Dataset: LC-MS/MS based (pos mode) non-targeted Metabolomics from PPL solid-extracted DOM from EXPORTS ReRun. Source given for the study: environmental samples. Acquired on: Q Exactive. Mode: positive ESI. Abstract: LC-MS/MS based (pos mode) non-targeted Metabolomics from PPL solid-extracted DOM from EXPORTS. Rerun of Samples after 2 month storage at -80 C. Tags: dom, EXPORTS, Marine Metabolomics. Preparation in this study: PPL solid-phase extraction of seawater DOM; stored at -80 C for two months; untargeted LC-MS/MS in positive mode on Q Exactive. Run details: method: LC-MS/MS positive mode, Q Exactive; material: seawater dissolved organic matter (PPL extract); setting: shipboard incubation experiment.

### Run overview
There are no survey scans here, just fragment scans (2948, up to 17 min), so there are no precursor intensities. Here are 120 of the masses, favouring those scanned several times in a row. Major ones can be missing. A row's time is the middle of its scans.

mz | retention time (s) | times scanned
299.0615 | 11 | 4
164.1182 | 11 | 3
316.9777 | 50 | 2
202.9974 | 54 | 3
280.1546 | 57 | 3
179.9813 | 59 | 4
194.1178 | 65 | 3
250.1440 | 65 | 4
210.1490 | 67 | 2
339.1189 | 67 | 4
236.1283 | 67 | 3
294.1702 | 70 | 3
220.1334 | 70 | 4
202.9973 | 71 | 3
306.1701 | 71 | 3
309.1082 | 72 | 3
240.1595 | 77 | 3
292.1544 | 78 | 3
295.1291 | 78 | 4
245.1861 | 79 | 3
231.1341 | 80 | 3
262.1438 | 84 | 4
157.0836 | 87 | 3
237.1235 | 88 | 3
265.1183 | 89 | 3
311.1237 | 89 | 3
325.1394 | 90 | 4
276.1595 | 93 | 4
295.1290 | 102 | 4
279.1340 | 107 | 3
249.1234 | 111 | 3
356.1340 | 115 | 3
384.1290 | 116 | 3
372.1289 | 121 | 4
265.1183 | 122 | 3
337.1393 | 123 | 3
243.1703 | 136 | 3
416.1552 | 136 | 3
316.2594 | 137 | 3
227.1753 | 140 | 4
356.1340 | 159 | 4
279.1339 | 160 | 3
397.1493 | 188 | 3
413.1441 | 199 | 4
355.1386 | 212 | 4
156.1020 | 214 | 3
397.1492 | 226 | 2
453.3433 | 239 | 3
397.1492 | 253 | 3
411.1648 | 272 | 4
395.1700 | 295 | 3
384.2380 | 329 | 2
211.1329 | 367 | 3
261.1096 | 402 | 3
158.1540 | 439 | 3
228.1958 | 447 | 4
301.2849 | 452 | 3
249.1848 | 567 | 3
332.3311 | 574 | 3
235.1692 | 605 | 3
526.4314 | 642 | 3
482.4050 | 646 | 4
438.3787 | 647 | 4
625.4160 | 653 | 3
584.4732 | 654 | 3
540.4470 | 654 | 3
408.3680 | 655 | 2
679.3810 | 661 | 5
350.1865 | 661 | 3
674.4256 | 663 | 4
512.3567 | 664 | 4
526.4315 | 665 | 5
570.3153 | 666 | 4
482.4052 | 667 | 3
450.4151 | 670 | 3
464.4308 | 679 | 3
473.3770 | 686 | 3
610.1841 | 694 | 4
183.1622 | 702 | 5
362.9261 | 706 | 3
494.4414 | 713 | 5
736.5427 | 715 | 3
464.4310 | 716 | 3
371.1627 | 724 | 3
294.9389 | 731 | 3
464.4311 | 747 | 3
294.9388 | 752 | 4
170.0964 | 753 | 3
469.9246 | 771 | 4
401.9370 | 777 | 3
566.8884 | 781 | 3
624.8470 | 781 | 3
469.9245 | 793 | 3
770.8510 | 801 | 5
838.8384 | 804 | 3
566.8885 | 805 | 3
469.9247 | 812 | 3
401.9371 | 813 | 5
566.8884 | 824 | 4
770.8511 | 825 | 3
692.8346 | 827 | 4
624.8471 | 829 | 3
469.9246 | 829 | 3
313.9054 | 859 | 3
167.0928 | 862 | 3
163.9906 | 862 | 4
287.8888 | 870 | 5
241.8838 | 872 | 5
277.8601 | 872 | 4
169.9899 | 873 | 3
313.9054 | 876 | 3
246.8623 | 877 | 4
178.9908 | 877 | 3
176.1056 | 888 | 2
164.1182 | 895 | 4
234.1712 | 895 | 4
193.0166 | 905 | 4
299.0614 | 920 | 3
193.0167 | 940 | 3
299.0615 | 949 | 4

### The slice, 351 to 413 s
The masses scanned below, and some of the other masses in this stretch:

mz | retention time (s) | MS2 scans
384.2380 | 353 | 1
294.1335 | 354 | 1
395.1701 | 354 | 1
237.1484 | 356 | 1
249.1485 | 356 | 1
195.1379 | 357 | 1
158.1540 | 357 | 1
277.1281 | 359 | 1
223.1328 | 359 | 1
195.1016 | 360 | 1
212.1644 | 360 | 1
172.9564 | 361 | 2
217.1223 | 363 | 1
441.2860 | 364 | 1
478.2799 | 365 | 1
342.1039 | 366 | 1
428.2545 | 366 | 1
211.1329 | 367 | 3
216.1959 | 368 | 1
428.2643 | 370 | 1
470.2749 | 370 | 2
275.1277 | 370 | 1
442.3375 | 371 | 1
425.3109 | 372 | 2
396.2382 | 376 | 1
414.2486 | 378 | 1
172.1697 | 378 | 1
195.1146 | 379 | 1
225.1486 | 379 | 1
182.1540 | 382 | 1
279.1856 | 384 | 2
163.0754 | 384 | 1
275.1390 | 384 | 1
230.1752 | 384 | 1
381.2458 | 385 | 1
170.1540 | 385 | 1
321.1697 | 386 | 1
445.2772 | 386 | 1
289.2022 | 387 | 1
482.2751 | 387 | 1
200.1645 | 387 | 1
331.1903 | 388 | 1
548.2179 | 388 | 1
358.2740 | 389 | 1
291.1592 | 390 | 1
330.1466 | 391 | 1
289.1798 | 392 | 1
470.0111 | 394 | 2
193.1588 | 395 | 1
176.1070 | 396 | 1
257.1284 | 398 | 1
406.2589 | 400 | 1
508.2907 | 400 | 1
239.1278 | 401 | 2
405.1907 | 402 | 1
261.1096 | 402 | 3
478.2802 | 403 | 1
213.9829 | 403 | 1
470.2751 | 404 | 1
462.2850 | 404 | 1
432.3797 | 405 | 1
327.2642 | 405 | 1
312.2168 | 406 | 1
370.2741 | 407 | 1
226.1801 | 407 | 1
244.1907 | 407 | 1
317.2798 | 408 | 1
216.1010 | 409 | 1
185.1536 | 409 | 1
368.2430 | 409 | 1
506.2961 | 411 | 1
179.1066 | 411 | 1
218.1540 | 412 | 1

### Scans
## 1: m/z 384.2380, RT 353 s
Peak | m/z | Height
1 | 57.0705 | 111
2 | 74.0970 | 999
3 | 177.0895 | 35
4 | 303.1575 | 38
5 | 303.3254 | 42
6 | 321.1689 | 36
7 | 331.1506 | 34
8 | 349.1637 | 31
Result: Best ion formula, uncertain: C20H34NO6+. This scan alone may not settle the call.

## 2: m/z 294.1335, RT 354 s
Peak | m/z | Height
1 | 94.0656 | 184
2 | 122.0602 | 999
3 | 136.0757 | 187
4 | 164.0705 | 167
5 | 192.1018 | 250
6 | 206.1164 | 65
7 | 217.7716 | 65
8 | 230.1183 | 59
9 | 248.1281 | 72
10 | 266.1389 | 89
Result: Assigned product ions: 266.1389 C14H20NO4+, 192.1018 C11H14NO2+, 164.0705 C9H10NO2+, 136.0757 C8H10NO+, 122.0602 C7H8NO+, 94.0656 C6H8N+. The ion is C15H20NO5+.

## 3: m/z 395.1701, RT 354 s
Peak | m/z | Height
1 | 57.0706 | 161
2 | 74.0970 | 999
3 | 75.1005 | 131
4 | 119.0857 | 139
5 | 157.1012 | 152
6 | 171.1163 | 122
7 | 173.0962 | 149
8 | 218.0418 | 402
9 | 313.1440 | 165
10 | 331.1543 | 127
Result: Best ion formula, uncertain: C20H27O8+.

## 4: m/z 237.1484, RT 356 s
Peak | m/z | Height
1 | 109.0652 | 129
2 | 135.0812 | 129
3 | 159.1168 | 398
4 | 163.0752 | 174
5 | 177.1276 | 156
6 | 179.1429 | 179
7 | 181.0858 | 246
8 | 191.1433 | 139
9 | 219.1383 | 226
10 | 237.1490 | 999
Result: C14H21O3+; most likely C14H20O3 as [M+H]+. No structure assigned.

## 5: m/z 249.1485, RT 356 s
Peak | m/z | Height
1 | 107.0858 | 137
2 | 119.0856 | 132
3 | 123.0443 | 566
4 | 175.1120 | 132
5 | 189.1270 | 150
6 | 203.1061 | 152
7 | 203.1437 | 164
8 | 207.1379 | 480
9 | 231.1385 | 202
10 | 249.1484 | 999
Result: C15H21O3+; most likely C15H20O3 as [M+H]+. No structure assigned.

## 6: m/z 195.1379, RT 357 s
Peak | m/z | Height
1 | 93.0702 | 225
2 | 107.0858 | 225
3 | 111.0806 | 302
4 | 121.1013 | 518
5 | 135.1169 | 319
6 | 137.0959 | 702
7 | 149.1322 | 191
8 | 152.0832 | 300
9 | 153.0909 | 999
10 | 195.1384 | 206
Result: Assigned product ions: 153.0909 C9H13O2+, 137.0959 C9H13O+, 135.1169 C10H15+, 121.1013 C9H13+, 111.0806 C7H11O+, 93.0702 C7H9+. The ion is C12H19O2+.

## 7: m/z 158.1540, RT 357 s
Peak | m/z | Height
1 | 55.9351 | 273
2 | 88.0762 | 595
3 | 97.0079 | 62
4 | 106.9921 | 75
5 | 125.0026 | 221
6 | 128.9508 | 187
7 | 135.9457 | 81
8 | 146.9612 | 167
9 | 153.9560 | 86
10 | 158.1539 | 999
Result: C9H20NO+; most likely C9H19NO as [M+H]+. No structure assigned.

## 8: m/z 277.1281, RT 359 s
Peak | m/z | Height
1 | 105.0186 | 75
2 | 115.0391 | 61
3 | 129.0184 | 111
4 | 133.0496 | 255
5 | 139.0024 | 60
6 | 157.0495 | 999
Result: Fragments: 157.0495 C7H9O4+, 133.0496 C5H9O4+, 129.0184 C5H5O4+, 115.0391 C5H7O3+, 105.0186 C3H5O4+. Triethyl citrate, C12H20O7, [M+H]+, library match (level 2). SMILES CCOC(=O)CC(O)(CC(=O)OCC)C(=O)OCC. Compound class: Organic acids and derivatives / Carboxylic acids and derivatives.

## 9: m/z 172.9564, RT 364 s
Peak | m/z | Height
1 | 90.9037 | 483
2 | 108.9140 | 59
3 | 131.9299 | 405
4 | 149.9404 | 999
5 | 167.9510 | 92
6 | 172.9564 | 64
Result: Likely inorganic or metal-containing ion.

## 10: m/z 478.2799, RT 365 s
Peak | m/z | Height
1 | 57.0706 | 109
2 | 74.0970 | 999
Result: Tentative formulas, best first: C26H40NO7+, score 0.39. Fragments with one fitting formula: 74.0970 C4H12N+.

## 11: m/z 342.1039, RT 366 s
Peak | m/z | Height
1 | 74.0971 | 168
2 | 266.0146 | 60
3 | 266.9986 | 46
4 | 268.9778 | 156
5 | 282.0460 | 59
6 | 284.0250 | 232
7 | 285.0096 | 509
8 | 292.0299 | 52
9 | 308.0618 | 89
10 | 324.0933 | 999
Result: Losses from the precursor: H2O to 324.0933. Fragments with one fitting formula: 74.0971 C4H12N+.

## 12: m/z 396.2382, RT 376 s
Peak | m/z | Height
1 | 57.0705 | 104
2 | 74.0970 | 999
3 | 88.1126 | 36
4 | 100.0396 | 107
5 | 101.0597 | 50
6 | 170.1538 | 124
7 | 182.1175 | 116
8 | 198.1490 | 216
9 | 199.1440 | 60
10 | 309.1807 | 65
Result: The ion is C21H34NO6+. Another ion of the same compound would help confirm this.

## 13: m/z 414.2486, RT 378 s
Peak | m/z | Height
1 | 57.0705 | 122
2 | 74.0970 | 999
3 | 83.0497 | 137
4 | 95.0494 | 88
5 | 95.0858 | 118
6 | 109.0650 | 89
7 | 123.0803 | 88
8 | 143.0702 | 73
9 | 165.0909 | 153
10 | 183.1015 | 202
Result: Peaks explained: 183.1015 C10H15O3+, 74.0970 C4H12N+. The ion is C21H36NO7+.

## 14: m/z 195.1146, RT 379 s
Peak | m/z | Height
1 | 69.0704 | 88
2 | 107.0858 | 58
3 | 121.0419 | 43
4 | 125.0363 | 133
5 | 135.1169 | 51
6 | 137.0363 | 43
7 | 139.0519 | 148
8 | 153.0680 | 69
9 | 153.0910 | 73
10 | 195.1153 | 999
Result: Assigned product ions: 153.0680 C5H14O3P+, 139.0519 C4H12O3P+, 137.0363 C4H10O3P+, 125.0363 C3H10O3P+, 107.0858 C8H11+, 69.0704 C5H9+. C8H20O3P+; most likely C8H19O3P as [M+H]+. No structure assigned. Likely class: Organic phosphonic acids and derivatives.
Possible structures for C8H19O3P [M+H]+ (probability): Octylphosphonic acid, CCCCCCCCP(=O)(O)O (27%) | none of these (73%)

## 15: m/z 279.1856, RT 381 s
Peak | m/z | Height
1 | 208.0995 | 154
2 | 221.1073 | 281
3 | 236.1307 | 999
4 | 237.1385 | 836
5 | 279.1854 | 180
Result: C19H23N2+; most likely C19H22N2 as [M+H]+. No structure assigned.
Possible structures for C19H22N2 [M+H]+ (probability): CCN(c1ccc(-c2cc3ccccc3[nH]2)cc1)C(C)C (in silico) (10%) | none of these (90%)

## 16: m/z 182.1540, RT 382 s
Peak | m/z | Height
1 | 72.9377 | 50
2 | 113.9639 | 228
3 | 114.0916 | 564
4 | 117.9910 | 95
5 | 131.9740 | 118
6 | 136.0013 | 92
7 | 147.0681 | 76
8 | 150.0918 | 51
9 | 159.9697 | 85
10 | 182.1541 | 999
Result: The ion is C11H20NO+.

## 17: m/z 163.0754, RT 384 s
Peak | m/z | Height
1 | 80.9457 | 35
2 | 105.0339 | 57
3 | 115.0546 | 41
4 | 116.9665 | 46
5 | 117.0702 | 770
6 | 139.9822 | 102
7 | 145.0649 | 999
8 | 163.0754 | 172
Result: Fragments: 145.0649 C10H9O+, 117.0702 C9H9+, 115.0546 C9H7+, 105.0339 C7H5O+. C10H11O2+; most likely C10H10O2 as [M+H]+. No structure assigned.

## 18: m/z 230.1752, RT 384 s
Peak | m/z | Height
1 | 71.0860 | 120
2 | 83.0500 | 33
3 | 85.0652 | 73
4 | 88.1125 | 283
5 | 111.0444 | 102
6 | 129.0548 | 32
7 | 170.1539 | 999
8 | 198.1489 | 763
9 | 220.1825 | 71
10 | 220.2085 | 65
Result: C12H24NO3+; most likely C12H23NO3 as [M+H]+. No structure assigned. Likely class: Fatty Acyls.

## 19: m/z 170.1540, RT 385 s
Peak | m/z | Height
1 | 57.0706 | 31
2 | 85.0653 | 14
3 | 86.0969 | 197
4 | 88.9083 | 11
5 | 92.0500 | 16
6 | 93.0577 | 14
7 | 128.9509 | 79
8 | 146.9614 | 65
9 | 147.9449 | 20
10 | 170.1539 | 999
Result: Assigned ions: 86.0969 C5H12N+, 85.0653 C5H9O+, 57.0706 C4H9+. The ion is C10H20NO+. May be an in-source fragment.

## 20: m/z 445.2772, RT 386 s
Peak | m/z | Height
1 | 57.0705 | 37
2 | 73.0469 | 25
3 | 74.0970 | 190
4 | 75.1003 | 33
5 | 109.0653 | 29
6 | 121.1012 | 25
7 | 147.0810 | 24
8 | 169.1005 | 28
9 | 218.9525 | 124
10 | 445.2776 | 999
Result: Fragments with one fitting formula: 121.1012 C9H13+, 109.0653 C7H9O+, 74.0970 C4H12N+, 57.0705 C4H9+.

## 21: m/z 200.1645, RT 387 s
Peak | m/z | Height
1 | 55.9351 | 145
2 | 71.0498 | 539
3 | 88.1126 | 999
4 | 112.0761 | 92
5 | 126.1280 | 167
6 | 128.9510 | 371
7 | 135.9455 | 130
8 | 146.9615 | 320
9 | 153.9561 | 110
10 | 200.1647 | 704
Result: Assigned ions: 88.1126 C5H14N+, 71.0498 C4H7O+. C11H22NO2+; most likely C11H21NO2 as [M+H]+. No structure assigned.

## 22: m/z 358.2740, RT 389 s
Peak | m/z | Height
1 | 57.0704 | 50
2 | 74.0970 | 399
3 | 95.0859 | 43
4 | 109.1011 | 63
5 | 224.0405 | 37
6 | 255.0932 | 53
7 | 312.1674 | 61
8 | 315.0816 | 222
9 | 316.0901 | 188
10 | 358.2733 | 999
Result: The ion is C23H36NO2+. This scan alone may not settle the call.

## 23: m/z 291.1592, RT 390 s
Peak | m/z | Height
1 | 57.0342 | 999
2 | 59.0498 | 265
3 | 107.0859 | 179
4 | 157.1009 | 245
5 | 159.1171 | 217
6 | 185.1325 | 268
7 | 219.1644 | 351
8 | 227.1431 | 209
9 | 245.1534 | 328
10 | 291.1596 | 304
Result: Peaks explained: 245.1534 C16H21O2+, 185.1325 C14H17+, 59.0498 C3H7O+, 57.0342 C3H5O+. The ion is C17H23O4+.

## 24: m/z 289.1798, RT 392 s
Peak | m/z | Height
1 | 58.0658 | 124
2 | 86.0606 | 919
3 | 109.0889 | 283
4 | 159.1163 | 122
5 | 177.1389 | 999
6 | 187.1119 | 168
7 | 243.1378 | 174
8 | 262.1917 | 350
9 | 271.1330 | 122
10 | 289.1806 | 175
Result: Best ion formula, uncertain: C18H25O3+. The call may need more than this one scan. Much of the strong signal is not assigned to this ion.

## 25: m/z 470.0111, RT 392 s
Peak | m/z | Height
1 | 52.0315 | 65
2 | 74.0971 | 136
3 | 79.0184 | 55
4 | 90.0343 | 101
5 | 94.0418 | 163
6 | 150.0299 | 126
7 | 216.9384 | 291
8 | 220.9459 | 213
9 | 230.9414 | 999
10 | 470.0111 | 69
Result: Iodonitrotetrazolium, C19H13IN5O2, [M]+, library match (level 2). SMILES O=[N+]([O-])c1ccc(-[n+]2nc(-c3ccccc3)nn2-c2ccc(I)cc2)cc1. Belongs to Organoheterocyclic compounds > Azoles.

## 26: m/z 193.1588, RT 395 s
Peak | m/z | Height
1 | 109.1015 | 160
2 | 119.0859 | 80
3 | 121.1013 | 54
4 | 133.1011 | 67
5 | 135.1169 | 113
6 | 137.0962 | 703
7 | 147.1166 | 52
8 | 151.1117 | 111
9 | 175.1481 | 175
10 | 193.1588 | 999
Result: Peaks explained: 175.1481 C13H19+, 151.1117 C10H15O+, 137.0962 C9H13O+, 135.1169 C10H15+, 119.0859 C9H11+, 109.1015 C8H13+. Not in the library, but it fragments like Cashmeran (CC1C(C)(C)C2=C(C(=O)CCC2)C1(C)C) offset by -14.0157 = -CH2. That gives C13H20O ([M+H]+). Reads as one CH2 fewer (demethylated form or lower homolog). The formula is firmer than the structure.

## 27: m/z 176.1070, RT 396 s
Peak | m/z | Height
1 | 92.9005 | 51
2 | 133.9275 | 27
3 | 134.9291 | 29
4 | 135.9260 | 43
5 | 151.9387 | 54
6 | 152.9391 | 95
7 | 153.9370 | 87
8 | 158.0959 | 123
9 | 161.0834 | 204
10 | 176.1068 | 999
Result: Best ion formula, uncertain: C11H14NO+. The call may need more than this one scan.

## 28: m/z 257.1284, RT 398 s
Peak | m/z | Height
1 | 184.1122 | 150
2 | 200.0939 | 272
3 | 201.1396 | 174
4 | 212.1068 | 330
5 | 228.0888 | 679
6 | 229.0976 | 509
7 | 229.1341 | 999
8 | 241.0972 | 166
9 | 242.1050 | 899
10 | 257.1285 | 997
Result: Fragments: 229.1341 C14H17N2O+, 229.0976 C13H13N2O2+, 212.1068 C14H14NO+. The ion is C15H17N2O2+.

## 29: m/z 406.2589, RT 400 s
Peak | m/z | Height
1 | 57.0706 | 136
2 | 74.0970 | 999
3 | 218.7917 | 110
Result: Best ion formula, uncertain: C23H36NO5+. Another ion of the same compound would help confirm this.

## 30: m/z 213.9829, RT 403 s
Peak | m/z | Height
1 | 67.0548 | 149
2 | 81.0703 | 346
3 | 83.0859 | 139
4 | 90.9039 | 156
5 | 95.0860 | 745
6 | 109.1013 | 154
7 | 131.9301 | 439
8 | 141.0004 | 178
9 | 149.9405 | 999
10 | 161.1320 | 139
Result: Probably not a sample metabolite as such: iron adduct ion, FeC6H9N3Cl+.

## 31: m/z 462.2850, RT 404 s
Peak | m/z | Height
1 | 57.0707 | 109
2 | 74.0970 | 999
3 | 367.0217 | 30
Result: Best ion formula, uncertain: C26H40NO6+.

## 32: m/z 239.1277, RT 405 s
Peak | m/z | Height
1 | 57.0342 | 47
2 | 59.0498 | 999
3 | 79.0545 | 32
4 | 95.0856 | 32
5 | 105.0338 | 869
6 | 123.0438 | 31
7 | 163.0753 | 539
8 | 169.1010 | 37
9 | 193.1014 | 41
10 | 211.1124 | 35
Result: C13H19O4+; most likely C13H18O4 as [M+H]+. No structure assigned.
Possible structures for C13H18O4 [M+H]+ (probability): 2-[2-(2-methoxyethoxy)ethoxy]-1-phenylethanone, COCCOCCOCC(=O)c1ccccc1 (14%) | 1-(2-hydroxypropoxy)propan-2-yl benzoate, CC(O)COCC(C)OC(=O)c1ccccc1 (9%) | none of these (77%)

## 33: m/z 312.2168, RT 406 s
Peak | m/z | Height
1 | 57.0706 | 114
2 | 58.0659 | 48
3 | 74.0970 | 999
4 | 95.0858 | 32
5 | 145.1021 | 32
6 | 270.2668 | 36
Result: The ion is C17H30NO4+.

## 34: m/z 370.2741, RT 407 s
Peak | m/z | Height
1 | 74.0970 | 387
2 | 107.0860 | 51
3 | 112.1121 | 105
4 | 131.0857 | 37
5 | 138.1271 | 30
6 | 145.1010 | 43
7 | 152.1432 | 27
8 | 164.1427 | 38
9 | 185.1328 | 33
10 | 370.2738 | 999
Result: Peaks explained: 112.1121 C7H14N+, 107.0860 C8H11+, 74.0970 C4H12N+. The ion is C24H36NO2+.

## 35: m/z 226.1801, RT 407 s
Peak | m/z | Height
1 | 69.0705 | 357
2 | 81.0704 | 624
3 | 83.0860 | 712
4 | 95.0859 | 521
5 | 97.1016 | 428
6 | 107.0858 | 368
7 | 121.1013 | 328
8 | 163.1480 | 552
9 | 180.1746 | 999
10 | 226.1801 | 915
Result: The ion is C13H24NO2+.
Possible structures (probability): 13-amino-13-oxotridecanoic acid, NC(=O)CCCCCCCCCCCC(=O)O as [M+H-H2O]+ (in silico) (9%) | azacyclotetradecane-2,14-dione, O=C1CCCCCCCCCCCC(=O)N1 as [M+H]+ (3%) | 12-(methylamino)-12-oxododecanoic acid, CNC(=O)CCCCCCCCCCC(=O)O as [M+H-H2O]+ (3%) | none of these (85%)

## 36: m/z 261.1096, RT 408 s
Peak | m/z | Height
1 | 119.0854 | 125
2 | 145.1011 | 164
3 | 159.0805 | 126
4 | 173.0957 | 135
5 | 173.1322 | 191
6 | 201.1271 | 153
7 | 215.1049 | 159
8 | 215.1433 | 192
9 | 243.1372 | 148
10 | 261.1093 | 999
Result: Comes out with scan 32, and the two masses fit one molecule, C13H18O4, as [M+H]+ there and [M+Na]+ here. So this ion is probably C13H18NaO4+.

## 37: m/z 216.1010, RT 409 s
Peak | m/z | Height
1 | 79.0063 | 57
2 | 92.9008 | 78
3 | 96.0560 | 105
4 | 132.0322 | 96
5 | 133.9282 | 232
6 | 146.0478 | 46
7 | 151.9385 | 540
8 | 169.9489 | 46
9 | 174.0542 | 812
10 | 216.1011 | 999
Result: Fragment formulas: 174.0542 C5H9ClN5+, 96.0560 C4H6N3+. [M+H]+ of C8H14ClN5; best candidate, uncertain: Atrazine, CCN=c1nc(Cl)[nH]c(=NC(C)C)[nH]1. Likely class: Triazines.
Possible structures for C8H14ClN5 [M+H]+ (probability): Atrazine, CCN=c1nc(Cl)[nH]c(=NC(C)C)[nH]1 (67%) | none of these (33%)

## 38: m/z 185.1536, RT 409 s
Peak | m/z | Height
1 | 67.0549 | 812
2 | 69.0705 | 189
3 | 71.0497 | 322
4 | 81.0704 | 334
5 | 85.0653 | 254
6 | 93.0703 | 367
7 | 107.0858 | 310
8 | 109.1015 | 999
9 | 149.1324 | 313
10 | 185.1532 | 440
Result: Assigned ions: 109.1015 C8H13+, 93.0703 C7H9+, 67.0549 C5H7+. C11H21O2+; most likely C11H20O2 as [M+H]+. No structure assigned.

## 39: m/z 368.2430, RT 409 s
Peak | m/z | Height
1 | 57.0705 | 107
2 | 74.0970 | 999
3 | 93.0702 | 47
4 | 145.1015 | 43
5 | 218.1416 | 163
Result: Fragments: 93.0702 C7H9+, 74.0970 C4H12N+, 57.0705 C4H9+. Best ion formula, uncertain: C20H34NO5+.

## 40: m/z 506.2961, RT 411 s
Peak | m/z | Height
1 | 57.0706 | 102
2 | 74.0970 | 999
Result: Tentative formulas, best first: C24H44NO10+, score 0.60. Fragments with one fitting formula: 74.0970 C4H12N+.

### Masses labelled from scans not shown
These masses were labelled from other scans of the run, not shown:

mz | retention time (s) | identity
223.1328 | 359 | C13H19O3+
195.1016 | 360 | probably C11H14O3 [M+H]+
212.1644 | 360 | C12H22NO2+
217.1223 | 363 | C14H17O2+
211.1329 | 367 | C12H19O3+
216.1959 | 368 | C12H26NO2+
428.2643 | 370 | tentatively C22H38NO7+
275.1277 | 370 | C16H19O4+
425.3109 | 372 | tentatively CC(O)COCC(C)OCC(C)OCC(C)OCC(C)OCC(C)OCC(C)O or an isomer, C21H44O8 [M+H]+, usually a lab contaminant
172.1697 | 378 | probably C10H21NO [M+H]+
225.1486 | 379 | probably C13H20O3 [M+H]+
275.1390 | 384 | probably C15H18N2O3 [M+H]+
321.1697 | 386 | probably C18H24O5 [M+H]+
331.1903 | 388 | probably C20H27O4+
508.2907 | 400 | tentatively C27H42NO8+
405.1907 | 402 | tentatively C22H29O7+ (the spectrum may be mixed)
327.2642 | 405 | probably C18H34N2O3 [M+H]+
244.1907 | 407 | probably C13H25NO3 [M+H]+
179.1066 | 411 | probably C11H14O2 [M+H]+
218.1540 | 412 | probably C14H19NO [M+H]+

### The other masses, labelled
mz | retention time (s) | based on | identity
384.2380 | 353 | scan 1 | tentatively C20H34NO6+
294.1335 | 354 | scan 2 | C15H20NO5+
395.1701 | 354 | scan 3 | tentatively C20H27O8+
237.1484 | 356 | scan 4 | probably C14H20O3 [M+H]+
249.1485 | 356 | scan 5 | probably C15H20O3 [M+H]+
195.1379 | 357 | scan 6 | C12H19O2+
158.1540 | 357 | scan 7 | probably C9H19NO [M+H]+
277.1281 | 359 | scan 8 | putatively Triethyl citrate, C12H20O7 [M+H]+, usually a lab contaminant
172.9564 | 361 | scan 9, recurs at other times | probably an inorganic or metal-containing ion (perhaps background, or a peak's tail)
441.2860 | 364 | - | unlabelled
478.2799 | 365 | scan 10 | unlabelled
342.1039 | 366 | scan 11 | unlabelled
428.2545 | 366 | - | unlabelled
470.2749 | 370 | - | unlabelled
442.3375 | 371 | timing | probably [M+NH4]+ of the molecule that gives 425.3109 (tentatively CC(O)COCC(C)OCC(C)OCC(C)OCC(C)OCC(C)OCC(C)O or an isomer), usually a lab contaminant
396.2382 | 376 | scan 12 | probably C21H34NO6+
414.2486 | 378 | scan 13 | C21H36NO7+
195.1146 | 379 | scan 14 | probably C8H19O3P [M+H]+
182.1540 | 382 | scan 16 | probably C11H20NO+
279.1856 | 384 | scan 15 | probably C19H22N2 [M+H]+
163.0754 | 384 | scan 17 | probably C10H10O2 [M+H]+
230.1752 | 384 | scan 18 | probably C12H23NO3 [M+H]+
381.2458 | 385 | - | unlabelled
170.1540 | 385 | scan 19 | C10H20NO+
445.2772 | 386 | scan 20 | unlabelled
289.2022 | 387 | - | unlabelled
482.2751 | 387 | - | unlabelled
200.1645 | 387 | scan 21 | probably C11H21NO2 [M+H]+
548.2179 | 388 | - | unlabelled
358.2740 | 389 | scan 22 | probably C23H36NO2+
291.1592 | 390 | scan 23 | C17H23O4+
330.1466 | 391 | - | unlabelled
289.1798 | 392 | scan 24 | tentatively C18H25O3+ (the spectrum may be mixed)
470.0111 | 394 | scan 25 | putatively Iodonitrotetrazolium, C19H13IN5O2 [M]+
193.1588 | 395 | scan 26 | probably C13H20O [M+H]+
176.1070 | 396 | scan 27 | tentatively C11H14NO+
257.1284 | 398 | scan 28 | C15H17N2O2+
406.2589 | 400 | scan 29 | tentatively C23H36NO5+
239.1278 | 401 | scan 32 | probably C13H18O4 [M+H]+
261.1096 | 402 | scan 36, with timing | probably [M+Na]+ of the molecule that gives 239.1278 (C13H18O4)
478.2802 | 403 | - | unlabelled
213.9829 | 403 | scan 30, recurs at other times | probably an iron adduct ion (perhaps background, or a peak's tail)
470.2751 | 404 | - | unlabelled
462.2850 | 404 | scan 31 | tentatively C26H40NO6+
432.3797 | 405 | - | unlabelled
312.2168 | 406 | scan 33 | C17H30NO4+
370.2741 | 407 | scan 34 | C24H36NO2+
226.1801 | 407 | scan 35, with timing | probably [M+H-H2O]+ of the molecule that gives 244.1907 (C13H25NO3)
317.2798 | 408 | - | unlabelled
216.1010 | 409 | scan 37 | tentatively Atrazine, C8H14ClN5 [M+H]+
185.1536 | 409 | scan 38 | probably C11H20O2 [M+H]+
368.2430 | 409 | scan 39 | tentatively C20H34NO5+
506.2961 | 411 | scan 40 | unlabelled

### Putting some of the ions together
- At 372 s, 2 masses probably come from one molecule, tentatively CC(O)COCC(C)OCC(C)OCC(C)OCC(C)OCC(C)OCC(C)O or an isomer (C21H44O8), usually a lab contaminant: 425.3109 [M+H]+ and 442.3375 [M+NH4]+.
- At 401 s, 2 masses probably come from one molecule, C13H18O4: 239.1278 [M+H]+ and 261.1096 [M+Na]+.
- At 407 s, 2 masses probably come from one molecule, C13H25NO3: 244.1907 [M+H]+ and 226.1801 [M+H-H2O]+.